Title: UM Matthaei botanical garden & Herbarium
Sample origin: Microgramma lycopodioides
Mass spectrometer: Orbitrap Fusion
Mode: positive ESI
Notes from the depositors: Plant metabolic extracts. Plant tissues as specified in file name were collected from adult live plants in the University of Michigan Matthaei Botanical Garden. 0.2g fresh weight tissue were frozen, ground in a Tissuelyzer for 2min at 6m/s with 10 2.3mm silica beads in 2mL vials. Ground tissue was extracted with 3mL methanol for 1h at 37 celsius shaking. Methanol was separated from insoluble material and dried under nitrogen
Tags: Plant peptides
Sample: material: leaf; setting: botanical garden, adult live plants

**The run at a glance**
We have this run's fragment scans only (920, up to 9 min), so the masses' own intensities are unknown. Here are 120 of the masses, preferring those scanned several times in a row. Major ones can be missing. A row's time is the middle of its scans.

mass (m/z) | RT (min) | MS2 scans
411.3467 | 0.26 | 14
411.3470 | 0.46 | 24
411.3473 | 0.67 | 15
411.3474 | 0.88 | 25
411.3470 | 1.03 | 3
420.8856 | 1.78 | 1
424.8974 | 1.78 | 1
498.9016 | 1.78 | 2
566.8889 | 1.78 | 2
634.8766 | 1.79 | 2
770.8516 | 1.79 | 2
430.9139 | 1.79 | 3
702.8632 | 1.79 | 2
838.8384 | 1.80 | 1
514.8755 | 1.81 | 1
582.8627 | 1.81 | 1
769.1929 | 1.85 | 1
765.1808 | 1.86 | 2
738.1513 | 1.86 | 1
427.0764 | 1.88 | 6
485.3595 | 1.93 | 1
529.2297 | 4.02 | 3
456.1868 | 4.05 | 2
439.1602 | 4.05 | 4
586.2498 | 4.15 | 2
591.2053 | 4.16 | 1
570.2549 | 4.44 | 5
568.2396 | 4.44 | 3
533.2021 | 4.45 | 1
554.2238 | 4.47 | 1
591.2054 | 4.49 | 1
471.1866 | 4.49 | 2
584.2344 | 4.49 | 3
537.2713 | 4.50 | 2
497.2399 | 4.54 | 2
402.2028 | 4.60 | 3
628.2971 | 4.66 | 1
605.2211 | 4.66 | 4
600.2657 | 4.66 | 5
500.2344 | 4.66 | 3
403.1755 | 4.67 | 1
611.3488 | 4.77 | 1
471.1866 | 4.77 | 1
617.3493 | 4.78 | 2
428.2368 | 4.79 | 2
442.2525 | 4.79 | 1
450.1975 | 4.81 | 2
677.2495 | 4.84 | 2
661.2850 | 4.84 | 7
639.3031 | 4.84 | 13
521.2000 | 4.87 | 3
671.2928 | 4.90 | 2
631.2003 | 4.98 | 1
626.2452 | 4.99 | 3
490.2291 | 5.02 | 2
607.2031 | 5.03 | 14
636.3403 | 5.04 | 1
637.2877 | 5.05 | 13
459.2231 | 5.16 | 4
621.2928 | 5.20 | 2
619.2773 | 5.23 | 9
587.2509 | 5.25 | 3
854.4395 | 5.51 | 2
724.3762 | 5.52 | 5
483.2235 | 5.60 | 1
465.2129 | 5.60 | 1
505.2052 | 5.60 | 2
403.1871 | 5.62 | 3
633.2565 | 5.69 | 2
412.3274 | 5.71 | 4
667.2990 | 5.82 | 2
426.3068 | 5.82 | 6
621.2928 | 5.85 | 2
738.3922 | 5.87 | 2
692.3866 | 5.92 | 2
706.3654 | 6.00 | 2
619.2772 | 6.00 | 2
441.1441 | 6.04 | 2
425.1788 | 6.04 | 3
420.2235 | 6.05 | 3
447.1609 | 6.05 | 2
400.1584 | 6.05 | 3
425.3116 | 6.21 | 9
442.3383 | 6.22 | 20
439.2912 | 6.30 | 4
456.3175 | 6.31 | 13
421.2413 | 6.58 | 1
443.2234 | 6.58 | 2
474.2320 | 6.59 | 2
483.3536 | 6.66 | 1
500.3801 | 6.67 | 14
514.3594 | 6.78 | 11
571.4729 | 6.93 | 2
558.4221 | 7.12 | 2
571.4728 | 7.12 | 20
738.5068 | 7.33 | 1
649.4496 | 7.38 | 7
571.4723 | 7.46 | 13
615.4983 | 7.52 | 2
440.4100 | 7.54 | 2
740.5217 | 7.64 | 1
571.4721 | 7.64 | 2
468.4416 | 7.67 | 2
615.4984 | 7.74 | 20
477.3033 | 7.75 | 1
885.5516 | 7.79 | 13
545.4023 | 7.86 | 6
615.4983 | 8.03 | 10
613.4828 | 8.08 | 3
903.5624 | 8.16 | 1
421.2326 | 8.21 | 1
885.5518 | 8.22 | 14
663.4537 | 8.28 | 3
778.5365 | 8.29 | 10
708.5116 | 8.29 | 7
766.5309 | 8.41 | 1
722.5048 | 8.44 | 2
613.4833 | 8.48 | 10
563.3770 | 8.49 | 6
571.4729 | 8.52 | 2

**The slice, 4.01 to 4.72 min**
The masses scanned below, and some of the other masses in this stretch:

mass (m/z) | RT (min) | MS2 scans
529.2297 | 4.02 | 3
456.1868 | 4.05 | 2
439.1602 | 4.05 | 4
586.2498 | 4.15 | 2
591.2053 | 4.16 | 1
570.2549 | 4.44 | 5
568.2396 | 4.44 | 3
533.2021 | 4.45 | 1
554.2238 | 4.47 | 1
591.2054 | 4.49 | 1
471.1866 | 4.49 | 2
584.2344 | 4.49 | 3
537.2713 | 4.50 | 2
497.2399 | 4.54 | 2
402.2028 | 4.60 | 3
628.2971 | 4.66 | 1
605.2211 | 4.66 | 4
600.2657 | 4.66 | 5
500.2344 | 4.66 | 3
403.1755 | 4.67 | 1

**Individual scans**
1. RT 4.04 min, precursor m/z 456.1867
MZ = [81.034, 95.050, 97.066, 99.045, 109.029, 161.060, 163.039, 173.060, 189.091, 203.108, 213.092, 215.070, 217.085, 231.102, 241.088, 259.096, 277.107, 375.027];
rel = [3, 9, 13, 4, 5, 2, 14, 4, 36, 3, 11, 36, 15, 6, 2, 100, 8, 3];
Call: Likely formula C21H26O10 ([M+NH4]+, ion C21H30NO10+).
Annotated peaks:
  277.107 C15H17O5+
  259.096 C15H15O4+
  231.102 C14H15O3+
  217.085 C13H13O3+
  215.070 C13H11O3+
  213.092 C14H13O2+
  189.091 C12H13O2+
  173.060 C11H9O2+
  163.039 C9H7O3+
  109.029 C6H5O2+
  97.066 C6H9O+
  95.050 C6H7O+

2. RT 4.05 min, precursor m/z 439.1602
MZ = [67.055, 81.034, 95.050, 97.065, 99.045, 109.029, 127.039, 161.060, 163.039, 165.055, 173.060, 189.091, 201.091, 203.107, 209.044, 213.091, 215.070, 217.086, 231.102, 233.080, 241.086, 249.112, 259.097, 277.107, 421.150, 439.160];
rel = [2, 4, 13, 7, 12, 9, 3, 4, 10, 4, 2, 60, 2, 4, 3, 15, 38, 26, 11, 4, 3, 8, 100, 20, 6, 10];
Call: Elutes with scan 1, and the two masses fit one molecule, C21H26O10, as [M+NH4]+ there and [M+H]+ here. So this ion is probably C21H27O10+.
Annotated peaks:
  439.160 precursor
  421.150 C21H25O9+ (loss of H2O)
  277.107 C15H17O5+
  259.097 C15H15O4+
  249.112 C14H17O4+
  231.102 C14H15O3+
  217.086 C13H13O3+
  215.070 C13H11O3+
  213.091 C14H13O2+
  189.091 C12H13O2+
  165.055 C9H9O3+
  163.039 C9H7O3+
  161.060 C10H9O2+
  109.029 C6H5O2+
  99.045 C5H7O2+
  97.065 C6H9O+
  95.050 C6H7O+
  81.034 C5H5O+

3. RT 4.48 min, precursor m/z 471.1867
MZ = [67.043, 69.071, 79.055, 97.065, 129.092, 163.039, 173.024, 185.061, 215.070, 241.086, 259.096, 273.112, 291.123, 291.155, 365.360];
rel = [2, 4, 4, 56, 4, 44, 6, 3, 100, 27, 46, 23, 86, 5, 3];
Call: Tentative composition C22H31O11+.
Annotated peaks:
  291.123 C16H19O5+
  273.112 C16H17O4+
  259.096 C15H15O4+
  241.086 C15H13O3+
  215.070 C13H11O3+
  163.039 C9H7O3+
  97.065 C6H9O+

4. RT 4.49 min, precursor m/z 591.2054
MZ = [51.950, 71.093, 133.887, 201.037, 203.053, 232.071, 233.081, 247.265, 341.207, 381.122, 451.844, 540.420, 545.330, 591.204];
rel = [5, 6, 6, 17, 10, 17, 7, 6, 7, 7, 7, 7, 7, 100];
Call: Tentative composition C27H36NaO13+.
Annotated peaks:
  591.204 precursor
  341.207 C20H30NaO3+
  233.081 C13H13O4+
  232.071 C11H13NaO4+•
  203.053 C6H12NaO6+
  201.037 C6H10NaO6+

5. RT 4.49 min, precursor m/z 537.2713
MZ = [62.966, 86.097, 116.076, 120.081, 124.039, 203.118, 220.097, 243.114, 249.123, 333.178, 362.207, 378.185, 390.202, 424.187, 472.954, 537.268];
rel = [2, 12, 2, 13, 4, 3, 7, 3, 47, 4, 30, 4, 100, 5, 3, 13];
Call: Likely formula C29H36N4O6 ([M+H]+, ion C29H37N4O6+).
Annotated peaks:
  537.268 precursor
  424.187 C23H26N3O5+
  390.202 C20H28N3O5+
  362.207 C19H28N3O4+
  249.123 C13H17N2O3+
  220.097 C12H14NO3+
  120.081 C8H10N+
  86.097 C5H12N+

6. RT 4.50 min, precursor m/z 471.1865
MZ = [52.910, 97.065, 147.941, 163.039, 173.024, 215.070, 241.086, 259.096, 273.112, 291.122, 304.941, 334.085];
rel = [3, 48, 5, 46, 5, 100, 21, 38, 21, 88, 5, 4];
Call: Tentative composition C22H31O11+.
Annotated peaks:
  291.122 C16H19O5+
  273.112 C16H17O4+
  259.096 C15H15O4+
  241.086 C15H13O3+
  215.070 C13H11O3+
  163.039 C9H7O3+
  97.065 C6H9O+

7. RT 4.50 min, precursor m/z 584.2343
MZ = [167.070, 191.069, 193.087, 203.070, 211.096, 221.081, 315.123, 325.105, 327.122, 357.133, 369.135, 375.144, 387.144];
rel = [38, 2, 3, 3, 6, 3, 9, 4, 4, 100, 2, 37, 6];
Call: Likely formula C27H34O13 ([M+NH4]+, ion C27H38NO13+).
Annotated peaks:
  387.144 C21H23O7+
  375.144 C20H23O7+
  357.133 C20H21O6+
  315.123 C18H19O5+
  211.096 C11H15O4+
  167.070 C9H11O3+

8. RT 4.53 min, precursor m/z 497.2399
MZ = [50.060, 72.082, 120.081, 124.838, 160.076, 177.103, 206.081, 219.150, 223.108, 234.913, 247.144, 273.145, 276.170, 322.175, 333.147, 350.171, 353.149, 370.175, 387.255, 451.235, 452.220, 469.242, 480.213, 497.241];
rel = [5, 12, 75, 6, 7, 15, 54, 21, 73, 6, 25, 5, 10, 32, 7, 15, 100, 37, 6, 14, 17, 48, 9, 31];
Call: Likely formula C26H32N4O6 ([M+H]+, ion C26H33N4O6+).
Annotated peaks:
  497.241 precursor
  480.213 C26H30N3O6+ (loss of NH3)
  452.220 C25H30N3O5+ (loss of CH3NO)
  451.235 C25H31N4O4+ (loss of CH2O2)
  370.175 C20H24N3O4+
  353.149 C20H21N2O4+
  350.171 C17H24N3O5+
  333.147 C17H21N2O5+
  276.170 C15H22N3O2+
  273.145 C12H21N2O5+
  247.144 C14H19N2O2+
  223.108 C11H15N2O3+
  219.150 C13H19N2O+
  206.081 C11H12NO3+
  177.103 C10H13N2O+
  160.076 C10H10NO+
  120.081 C8H10N+
  72.082 C4H10N+

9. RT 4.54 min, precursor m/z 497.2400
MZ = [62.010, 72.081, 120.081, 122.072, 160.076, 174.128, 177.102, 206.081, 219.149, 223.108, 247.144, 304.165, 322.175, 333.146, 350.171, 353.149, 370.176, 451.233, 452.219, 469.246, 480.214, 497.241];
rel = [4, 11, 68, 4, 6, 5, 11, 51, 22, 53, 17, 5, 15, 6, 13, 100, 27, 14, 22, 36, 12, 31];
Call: Likely formula C26H32N4O6 ([M+H]+, ion C26H33N4O6+). Likely class: Carboxylic acids and derivatives.
Annotated peaks:
  497.241 precursor
  480.214 C26H30N3O6+ (loss of NH3)
  469.246 C25H33N4O5+ (loss of CO)
  452.219 C25H30N3O5+ (loss of CH3NO)
  451.233 C25H31N4O4+ (loss of CH2O2)
  370.176 C20H24N3O4+
  353.149 C20H21N2O4+
  350.171 C17H24N3O5+
  333.146 C17H21N2O5+
  322.175 C16H24N3O4+
  304.165 C16H22N3O3+
  247.144 C14H19N2O2+
  223.108 C11H15N2O3+
  219.149 C13H19N2O+
  206.081 C11H12NO3+
  177.102 C10H13N2O+
  174.128 C12H16N+
  160.076 C10H10NO+
  120.081 C8H10N+
  72.081 C4H10N+

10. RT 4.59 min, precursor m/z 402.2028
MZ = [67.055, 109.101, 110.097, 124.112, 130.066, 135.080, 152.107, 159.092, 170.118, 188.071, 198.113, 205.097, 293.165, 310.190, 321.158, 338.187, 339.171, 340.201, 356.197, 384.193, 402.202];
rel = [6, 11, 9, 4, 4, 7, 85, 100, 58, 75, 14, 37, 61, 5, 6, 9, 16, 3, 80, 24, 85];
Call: Likely formula C21H27N3O5 ([M+H]+, ion C21H28N3O5+). Likely class: Carboxylic acids and derivatives.
Annotated peaks:
  402.202 precursor
  384.193 C21H26N3O4+ (loss of H2O)
  356.197 C20H26N3O3+ (loss of CH2O2)
  339.171 C20H23N2O3+ (loss of CH5NO2)
  338.187 C20H24N3O2+ (loss of CH2O2 + H2O)
  310.190 C19H24N3O+ (loss of C2H4O4)
  293.165 C19H21N2O+
  205.097 C11H13N2O2+
  198.113 C10H16NO3+
  188.071 C11H10NO2+
  170.118 C9H16NO2+
  159.092 C10H11N2+
  152.107 C9H14NO+
  135.080 C9H11O+
  130.066 C9H8N+
  110.097 C7H12N+
  109.101 C8H13+
  67.055 C5H7+

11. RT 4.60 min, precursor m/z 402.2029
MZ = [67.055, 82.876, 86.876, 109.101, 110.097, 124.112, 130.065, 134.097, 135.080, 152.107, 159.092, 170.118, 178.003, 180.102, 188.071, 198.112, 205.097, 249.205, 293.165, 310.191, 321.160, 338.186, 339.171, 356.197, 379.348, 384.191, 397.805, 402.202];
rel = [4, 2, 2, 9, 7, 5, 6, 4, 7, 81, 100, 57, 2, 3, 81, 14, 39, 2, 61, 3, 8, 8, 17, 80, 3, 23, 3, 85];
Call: Likely formula C21H27N3O5 ([M+H]+, ion C21H28N3O5+).
Annotated peaks:
  402.202 precursor
  384.191 C21H26N3O4+ (loss of H2O)
  356.197 C20H26N3O3+ (loss of CH2O2)
  339.171 C20H23N2O3+ (loss of CH5NO2)
  338.186 C20H24N3O2+ (loss of CH2O2 + H2O)
  321.160 C20H21N2O2+
  293.165 C19H21N2O+
  205.097 C11H13N2O2+
  198.112 C10H16NO3+
  188.071 C11H10NO2+
  170.118 C9H16NO2+
  159.092 C10H11N2+
  152.107 C9H14NO+
  135.080 C9H11O+
  130.065 C9H8N+
  124.112 C8H14N+
  110.097 C7H12N+
  109.101 C8H13+
  67.055 C5H7+

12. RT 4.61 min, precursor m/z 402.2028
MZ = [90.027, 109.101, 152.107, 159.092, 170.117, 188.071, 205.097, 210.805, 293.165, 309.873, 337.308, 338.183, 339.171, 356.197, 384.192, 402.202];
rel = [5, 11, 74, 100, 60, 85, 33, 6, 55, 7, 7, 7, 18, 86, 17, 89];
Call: Likely formula C21H27N3O5 ([M+H]+, ion C21H28N3O5+). Likely class: Carboxylic acids and derivatives.
Annotated peaks:
  402.202 precursor
  384.192 C21H26N3O4+ (loss of H2O)
  356.197 C20H26N3O3+ (loss of CH2O2)
  339.171 C20H23N2O3+ (loss of CH5NO2)
  293.165 C19H21N2O+
  205.097 C11H13N2O2+
  188.071 C11H10NO2+
  170.117 C9H16NO2+
  159.092 C10H11N2+
  152.107 C9H14NO+
  109.101 C8H13+

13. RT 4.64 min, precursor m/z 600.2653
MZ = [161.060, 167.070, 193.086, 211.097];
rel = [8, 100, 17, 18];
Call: Likely formula C28H38O13 ([M+NH4]+, ion C28H42NO13+).
Structure candidates for C28H38O13 [M+NH4]+, most likely first:
  COc1cc(C=CCO)cc(OC)c1OC(CO)Cc1cc(OC)c(OC2OC(CO)C(O)C(O)C2O)c(OC)c1 (in silico) 0.07
  COc1cc(CC(COC2OC(CO)C(O)C(O)C2O)Oc2c(OC)cc(C=CCO)cc2OC)cc(OC)c1O (in silico) 0.04
  not listed 0.89
Annotated peaks:
  211.097 C11H15O4+
  193.086 C11H13O3+
  167.070 C9H11O3+
  161.060 C10H9O2+

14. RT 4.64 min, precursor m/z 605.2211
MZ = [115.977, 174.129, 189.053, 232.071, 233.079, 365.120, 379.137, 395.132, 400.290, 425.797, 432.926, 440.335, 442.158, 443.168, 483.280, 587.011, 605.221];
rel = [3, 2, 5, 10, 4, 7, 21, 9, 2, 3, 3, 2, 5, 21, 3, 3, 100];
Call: Appears at about the same time as scan 13, and together they fit one molecule, C28H38O13, as [M+NH4]+ there and [M+Na]+ here. That would make the ion C28H38NaO13+.
Structure candidates for C28H38O13 [M+Na]+, most likely first:
  COc1cc(C=CCO)cc(OC)c1OC(CO)Cc1cc(OC)c(OC2OC(CO)C(O)C(O)C2O)c(OC)c1 (in silico) 0.16
  COc1cc(C=CCO)cc(OC)c1OC(C)C(O)c1cc(OC)c(OC2OC(CO)C(O)C(O)C2O)c(OC)c1 0.07
  not listed 0.77
Annotated peaks:
  605.221 precursor
  443.168 C22H28NaO8+
  442.158 C22H27NaO8+•
  395.132 C17H24NaO9+
  379.137 C17H24NaO8+
  365.120 C16H22NaO8+
  233.079 C11H14NaO4+
  232.071 C11H13NaO4+•
  189.053 C9H10NaO3+

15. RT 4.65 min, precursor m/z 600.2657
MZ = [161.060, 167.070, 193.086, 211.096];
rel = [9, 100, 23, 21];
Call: Likely formula C28H38O13 ([M+NH4]+, ion C28H42NO13+).
Structure candidates for C28H38O13 [M+NH4]+, most likely first:
  COc1cc(C=CCO)cc(OC)c1OC(CO)Cc1cc(OC)c(OC2OC(CO)C(O)C(O)C2O)c(OC)c1 (in silico) 0.07
  COc1cc(CC(COC2OC(CO)C(O)C(O)C2O)Oc2c(OC)cc(C=CCO)cc2OC)cc(OC)c1O (in silico) 0.04
  not listed 0.89
Annotated peaks:
  211.096 C11H15O4+
  193.086 C11H13O3+
  167.070 C9H11O3+
  161.060 C10H9O2+

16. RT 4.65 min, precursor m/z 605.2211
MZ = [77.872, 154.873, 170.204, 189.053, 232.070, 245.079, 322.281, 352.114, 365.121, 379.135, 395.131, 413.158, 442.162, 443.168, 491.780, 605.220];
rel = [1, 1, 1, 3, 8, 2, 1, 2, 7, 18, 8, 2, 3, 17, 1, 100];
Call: Comes out with scan 13, and the two masses fit one molecule, C28H38O13, as [M+NH4]+ there and [M+Na]+ here. The ion is then C28H38NaO13+.
Structure candidates for C28H38O13 [M+Na]+, most likely first:
  COc1cc(C=CCO)cc(OC)c1OC(CO)Cc1cc(OC)c(OC2OC(CO)C(O)C(O)C2O)c(OC)c1 (in silico) 0.16
  COc1cc(C=CCO)cc(OC)c1OC(C)C(O)c1cc(OC)c(OC2OC(CO)C(O)C(O)C2O)c(OC)c1 0.07
  not listed 0.77
Annotated peaks:
  605.220 precursor
  443.168 C22H28NaO8+
  442.162 C22H27NaO8+•
  395.131 C17H24NaO9+
  379.135 C17H24NaO8+
  365.121 C16H22NaO8+
  352.114 C15H21NaO8+•
  245.079 C12H14NaO4+
  232.070 C11H13NaO4+•
  189.053 C9H10NaO3+

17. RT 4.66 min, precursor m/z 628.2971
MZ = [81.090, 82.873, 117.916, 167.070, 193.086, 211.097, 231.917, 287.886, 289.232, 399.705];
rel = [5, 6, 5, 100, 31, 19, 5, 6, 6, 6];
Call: Tentative composition C30H46NO13+.
Annotated peaks:
  211.097 C11H15O4+
  193.086 C11H13O3+
  167.070 C9H11O3+

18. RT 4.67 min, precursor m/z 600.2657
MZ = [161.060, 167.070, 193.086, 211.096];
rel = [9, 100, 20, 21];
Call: Likely formula C28H38O13 ([M+NH4]+, ion C28H42NO13+).
Structure candidates for C28H38O13 [M+NH4]+, most likely first:
  COc1cc(C=CCO)cc(OC)c1OC(CO)Cc1cc(OC)c(OC2OC(CO)C(O)C(O)C2O)c(OC)c1 (in silico) 0.07
  COc1cc(CC(COC2OC(CO)C(O)C(O)C2O)Oc2c(OC)cc(C=CCO)cc2OC)cc(OC)c1O (in silico) 0.04
  not listed 0.89
Annotated peaks:
  211.096 C11H15O4+
  193.086 C11H13O3+
  167.070 C9H11O3+
  161.060 C10H9O2+

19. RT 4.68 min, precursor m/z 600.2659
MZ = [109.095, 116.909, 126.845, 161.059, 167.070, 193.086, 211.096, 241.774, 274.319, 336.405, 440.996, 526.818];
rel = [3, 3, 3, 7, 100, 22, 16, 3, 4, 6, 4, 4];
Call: Likely formula C28H38O13 ([M+NH4]+, ion C28H42NO13+).
Structure candidates for C28H38O13 [M+NH4]+, most likely first:
  COc1cc(C=CCO)cc(OC)c1OC(CO)Cc1cc(OC)c(OC2OC(CO)C(O)C(O)C2O)c(OC)c1 (in silico) 0.07
  COc1cc(CC(COC2OC(CO)C(O)C(O)C2O)Oc2c(OC)cc(C=CCO)cc2OC)cc(OC)c1O (in silico) 0.04
  not listed 0.89
Annotated peaks:
  211.096 C11H15O4+
  193.086 C11H13O3+
  167.070 C9H11O3+

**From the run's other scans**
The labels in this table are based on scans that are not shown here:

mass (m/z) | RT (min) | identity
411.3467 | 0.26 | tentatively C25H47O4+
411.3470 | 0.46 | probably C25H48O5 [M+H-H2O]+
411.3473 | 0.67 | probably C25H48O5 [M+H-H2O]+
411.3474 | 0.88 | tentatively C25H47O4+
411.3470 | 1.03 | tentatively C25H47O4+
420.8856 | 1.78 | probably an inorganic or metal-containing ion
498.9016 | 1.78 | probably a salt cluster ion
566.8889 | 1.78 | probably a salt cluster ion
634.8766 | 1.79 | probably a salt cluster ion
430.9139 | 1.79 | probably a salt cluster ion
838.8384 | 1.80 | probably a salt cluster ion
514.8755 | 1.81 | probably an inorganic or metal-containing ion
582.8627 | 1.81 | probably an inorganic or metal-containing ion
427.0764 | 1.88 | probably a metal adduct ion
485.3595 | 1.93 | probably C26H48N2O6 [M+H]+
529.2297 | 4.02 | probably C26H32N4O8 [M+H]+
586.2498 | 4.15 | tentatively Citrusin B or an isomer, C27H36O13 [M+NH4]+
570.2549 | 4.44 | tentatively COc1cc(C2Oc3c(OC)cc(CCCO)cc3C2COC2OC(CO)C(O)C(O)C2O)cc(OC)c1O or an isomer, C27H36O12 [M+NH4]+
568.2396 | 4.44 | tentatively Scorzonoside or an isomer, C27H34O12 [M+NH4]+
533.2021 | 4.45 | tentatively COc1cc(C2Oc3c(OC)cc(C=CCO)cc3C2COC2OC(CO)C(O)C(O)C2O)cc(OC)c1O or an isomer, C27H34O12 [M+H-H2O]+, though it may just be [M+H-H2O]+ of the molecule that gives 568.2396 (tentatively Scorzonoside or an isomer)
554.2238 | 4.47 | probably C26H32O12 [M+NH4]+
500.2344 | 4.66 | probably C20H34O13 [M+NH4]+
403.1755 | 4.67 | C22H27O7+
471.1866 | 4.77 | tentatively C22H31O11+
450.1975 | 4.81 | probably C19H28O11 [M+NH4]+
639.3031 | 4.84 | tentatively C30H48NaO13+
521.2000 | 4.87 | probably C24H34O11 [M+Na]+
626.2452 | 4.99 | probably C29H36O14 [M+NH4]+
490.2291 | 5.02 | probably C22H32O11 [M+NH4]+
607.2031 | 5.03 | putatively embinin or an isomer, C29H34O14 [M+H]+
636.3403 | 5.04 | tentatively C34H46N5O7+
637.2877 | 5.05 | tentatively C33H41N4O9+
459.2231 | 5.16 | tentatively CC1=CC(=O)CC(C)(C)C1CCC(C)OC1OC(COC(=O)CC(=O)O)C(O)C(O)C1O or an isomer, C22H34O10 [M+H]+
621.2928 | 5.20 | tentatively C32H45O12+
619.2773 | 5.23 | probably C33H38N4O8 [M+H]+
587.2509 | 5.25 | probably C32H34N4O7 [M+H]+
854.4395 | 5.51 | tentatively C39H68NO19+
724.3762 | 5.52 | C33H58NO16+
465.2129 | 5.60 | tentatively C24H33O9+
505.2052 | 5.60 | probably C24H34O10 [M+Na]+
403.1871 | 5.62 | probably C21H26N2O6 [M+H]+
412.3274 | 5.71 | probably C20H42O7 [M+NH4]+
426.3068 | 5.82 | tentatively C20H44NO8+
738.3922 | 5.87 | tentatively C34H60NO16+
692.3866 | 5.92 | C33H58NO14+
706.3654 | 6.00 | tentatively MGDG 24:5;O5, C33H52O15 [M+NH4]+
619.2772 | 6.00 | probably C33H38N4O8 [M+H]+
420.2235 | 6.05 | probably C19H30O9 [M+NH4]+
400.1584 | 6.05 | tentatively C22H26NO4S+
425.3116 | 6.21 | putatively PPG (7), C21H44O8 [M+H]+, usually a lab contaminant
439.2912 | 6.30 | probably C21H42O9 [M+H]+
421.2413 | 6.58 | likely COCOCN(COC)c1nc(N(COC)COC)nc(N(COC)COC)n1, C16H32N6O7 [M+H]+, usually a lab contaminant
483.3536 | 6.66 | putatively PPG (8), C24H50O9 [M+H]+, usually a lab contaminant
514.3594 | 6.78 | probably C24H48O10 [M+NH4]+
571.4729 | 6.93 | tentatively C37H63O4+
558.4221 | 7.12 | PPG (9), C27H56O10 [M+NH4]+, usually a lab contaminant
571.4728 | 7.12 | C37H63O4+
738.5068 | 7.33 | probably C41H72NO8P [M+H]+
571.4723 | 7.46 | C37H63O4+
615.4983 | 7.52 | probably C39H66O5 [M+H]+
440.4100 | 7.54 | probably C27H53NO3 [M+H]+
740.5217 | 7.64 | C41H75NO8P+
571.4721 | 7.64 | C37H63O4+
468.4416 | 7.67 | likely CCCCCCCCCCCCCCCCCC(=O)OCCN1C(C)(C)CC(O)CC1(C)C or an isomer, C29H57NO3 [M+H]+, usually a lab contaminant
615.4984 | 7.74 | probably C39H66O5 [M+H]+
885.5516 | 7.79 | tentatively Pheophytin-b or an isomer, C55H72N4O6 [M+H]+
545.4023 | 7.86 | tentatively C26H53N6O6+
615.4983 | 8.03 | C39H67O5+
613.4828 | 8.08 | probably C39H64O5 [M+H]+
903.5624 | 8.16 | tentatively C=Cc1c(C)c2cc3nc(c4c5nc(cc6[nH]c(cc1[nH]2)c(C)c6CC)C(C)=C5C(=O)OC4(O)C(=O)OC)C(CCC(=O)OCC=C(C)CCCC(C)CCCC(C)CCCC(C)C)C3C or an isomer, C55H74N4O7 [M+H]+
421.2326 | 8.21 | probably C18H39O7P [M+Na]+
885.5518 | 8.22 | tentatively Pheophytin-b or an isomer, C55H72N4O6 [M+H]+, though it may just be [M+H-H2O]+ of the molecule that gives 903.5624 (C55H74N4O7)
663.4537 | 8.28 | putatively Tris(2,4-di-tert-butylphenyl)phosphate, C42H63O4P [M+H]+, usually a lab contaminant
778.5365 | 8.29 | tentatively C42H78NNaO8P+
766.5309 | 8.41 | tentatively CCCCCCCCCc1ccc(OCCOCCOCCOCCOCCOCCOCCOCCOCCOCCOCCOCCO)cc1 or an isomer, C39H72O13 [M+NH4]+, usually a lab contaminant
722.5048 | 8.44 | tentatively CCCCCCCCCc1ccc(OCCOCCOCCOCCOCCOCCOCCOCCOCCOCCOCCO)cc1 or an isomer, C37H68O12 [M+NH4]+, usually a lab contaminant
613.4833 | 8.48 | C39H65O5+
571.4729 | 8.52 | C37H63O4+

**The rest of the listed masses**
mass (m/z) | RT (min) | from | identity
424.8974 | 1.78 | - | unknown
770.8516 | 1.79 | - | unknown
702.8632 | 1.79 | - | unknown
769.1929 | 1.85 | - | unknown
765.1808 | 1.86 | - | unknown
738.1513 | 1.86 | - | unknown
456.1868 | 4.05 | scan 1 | probably C21H26O10 [M+NH4]+
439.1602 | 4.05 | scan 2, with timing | probably [M+H]+ of the molecule that gives 456.1868 (C21H26O10)
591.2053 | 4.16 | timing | probably [M+Na]+ of the molecule that gives 586.2498 (tentatively Citrusin B or an isomer)
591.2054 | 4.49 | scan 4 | tentatively C27H36NaO13+
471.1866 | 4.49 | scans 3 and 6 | tentatively C22H31O11+
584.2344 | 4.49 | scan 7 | probably C27H34O13 [M+NH4]+
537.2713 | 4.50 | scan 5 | probably C29H36N4O6 [M+H]+
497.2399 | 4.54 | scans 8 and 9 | probably C26H32N4O6 [M+H]+
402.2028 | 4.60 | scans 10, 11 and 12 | probably C21H27N3O5 [M+H]+
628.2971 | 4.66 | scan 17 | tentatively C30H46NO13+
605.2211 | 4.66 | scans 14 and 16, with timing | probably [M+Na]+ of the molecule that gives 600.2657 (C28H38O13)
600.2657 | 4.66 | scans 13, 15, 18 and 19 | probably C28H38O13 [M+NH4]+
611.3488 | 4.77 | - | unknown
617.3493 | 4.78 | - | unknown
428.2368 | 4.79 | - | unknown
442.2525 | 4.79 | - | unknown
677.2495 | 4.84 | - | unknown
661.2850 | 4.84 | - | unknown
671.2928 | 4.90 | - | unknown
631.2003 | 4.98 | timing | probably [M+Na]+ of the molecule that gives 626.2452 (C29H36O14)
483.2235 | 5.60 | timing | probably [M+H]+ of the molecule that gives 505.2052 (C24H34O10)
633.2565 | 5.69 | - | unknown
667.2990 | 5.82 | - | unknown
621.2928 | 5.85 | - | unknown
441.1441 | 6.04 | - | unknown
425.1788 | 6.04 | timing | probably [M+Na]+ of the molecule that gives 420.2235 (C19H30O9)
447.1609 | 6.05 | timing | probably [M+2Na-H]+ of the molecule that gives 420.2235 (C19H30O9)
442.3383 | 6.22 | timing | probably [M+NH4]+ of the molecule that gives 425.3116 (putatively PPG (7)), usually a lab contaminant
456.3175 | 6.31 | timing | probably [M+NH4]+ of the molecule that gives 439.2912 (C21H42O9)
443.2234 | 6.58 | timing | probably [M+Na]+ of the molecule that gives 421.2413 (likely COCOCN(COC)c1nc(N(COC)COC)nc(N(COC)COC)n1), usually a lab contaminant
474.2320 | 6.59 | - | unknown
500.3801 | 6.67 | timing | probably [M+NH4]+ of the molecule that gives 483.3536 (putatively PPG (8)), usually a lab contaminant
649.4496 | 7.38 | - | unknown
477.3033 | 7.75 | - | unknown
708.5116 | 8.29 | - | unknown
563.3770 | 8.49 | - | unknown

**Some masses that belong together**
- At 4.05 min, 2 masses probably come from one molecule, C21H26O10: 456.1868 [M+NH4]+ and 439.1602 [M+H]+.
- At 4.15 min, 2 masses probably come from one molecule, tentatively Citrusin B or an isomer (C27H36O13): 586.2498 [M+NH4]+ and 591.2053 [M+Na]+.
- At 4.66 min, 2 masses probably come from one molecule, C28H38O13: 600.2657 [M+NH4]+ and 605.2211 [M+Na]+.
- At 4.99 min, 2 masses probably come from one molecule, C29H36O14: 626.2452 [M+NH4]+ and 631.2003 [M+Na]+.
- At 5.60 min, 2 masses probably come from one molecule, C24H34O10: 505.2052 [M+Na]+ and 483.2235 [M+H]+.
- At 6.05 min, 3 masses probably come from one molecule, C19H30O9: 420.2235 [M+NH4]+, 425.1788 [M+Na]+ and 447.1609 [M+2Na-H]+.
- At 6.21 min, 2 masses probably come from one molecule, putatively PPG (7) (C21H44O8), usually a lab contaminant: 425.3116 [M+H]+ and 442.3383 [M+NH4]+.
- At 6.30 min, 2 masses probably come from one molecule, C21H42O9: 439.2912 [M+H]+ and 456.3175 [M+NH4]+.
- At 6.58 min, 2 masses probably come from one molecule, likely COCOCN(COC)c1nc(N(COC)COC)nc(N(COC)COC)n1 (C16H32N6O7), usually a lab contaminant: 421.2413 [M+H]+ and 443.2234 [M+Na]+.
- At 6.66 min, 2 masses probably come from one molecule, putatively PPG (8) (C24H50O9), usually a lab contaminant: 483.3536 [M+H]+ and 500.3801 [M+NH4]+.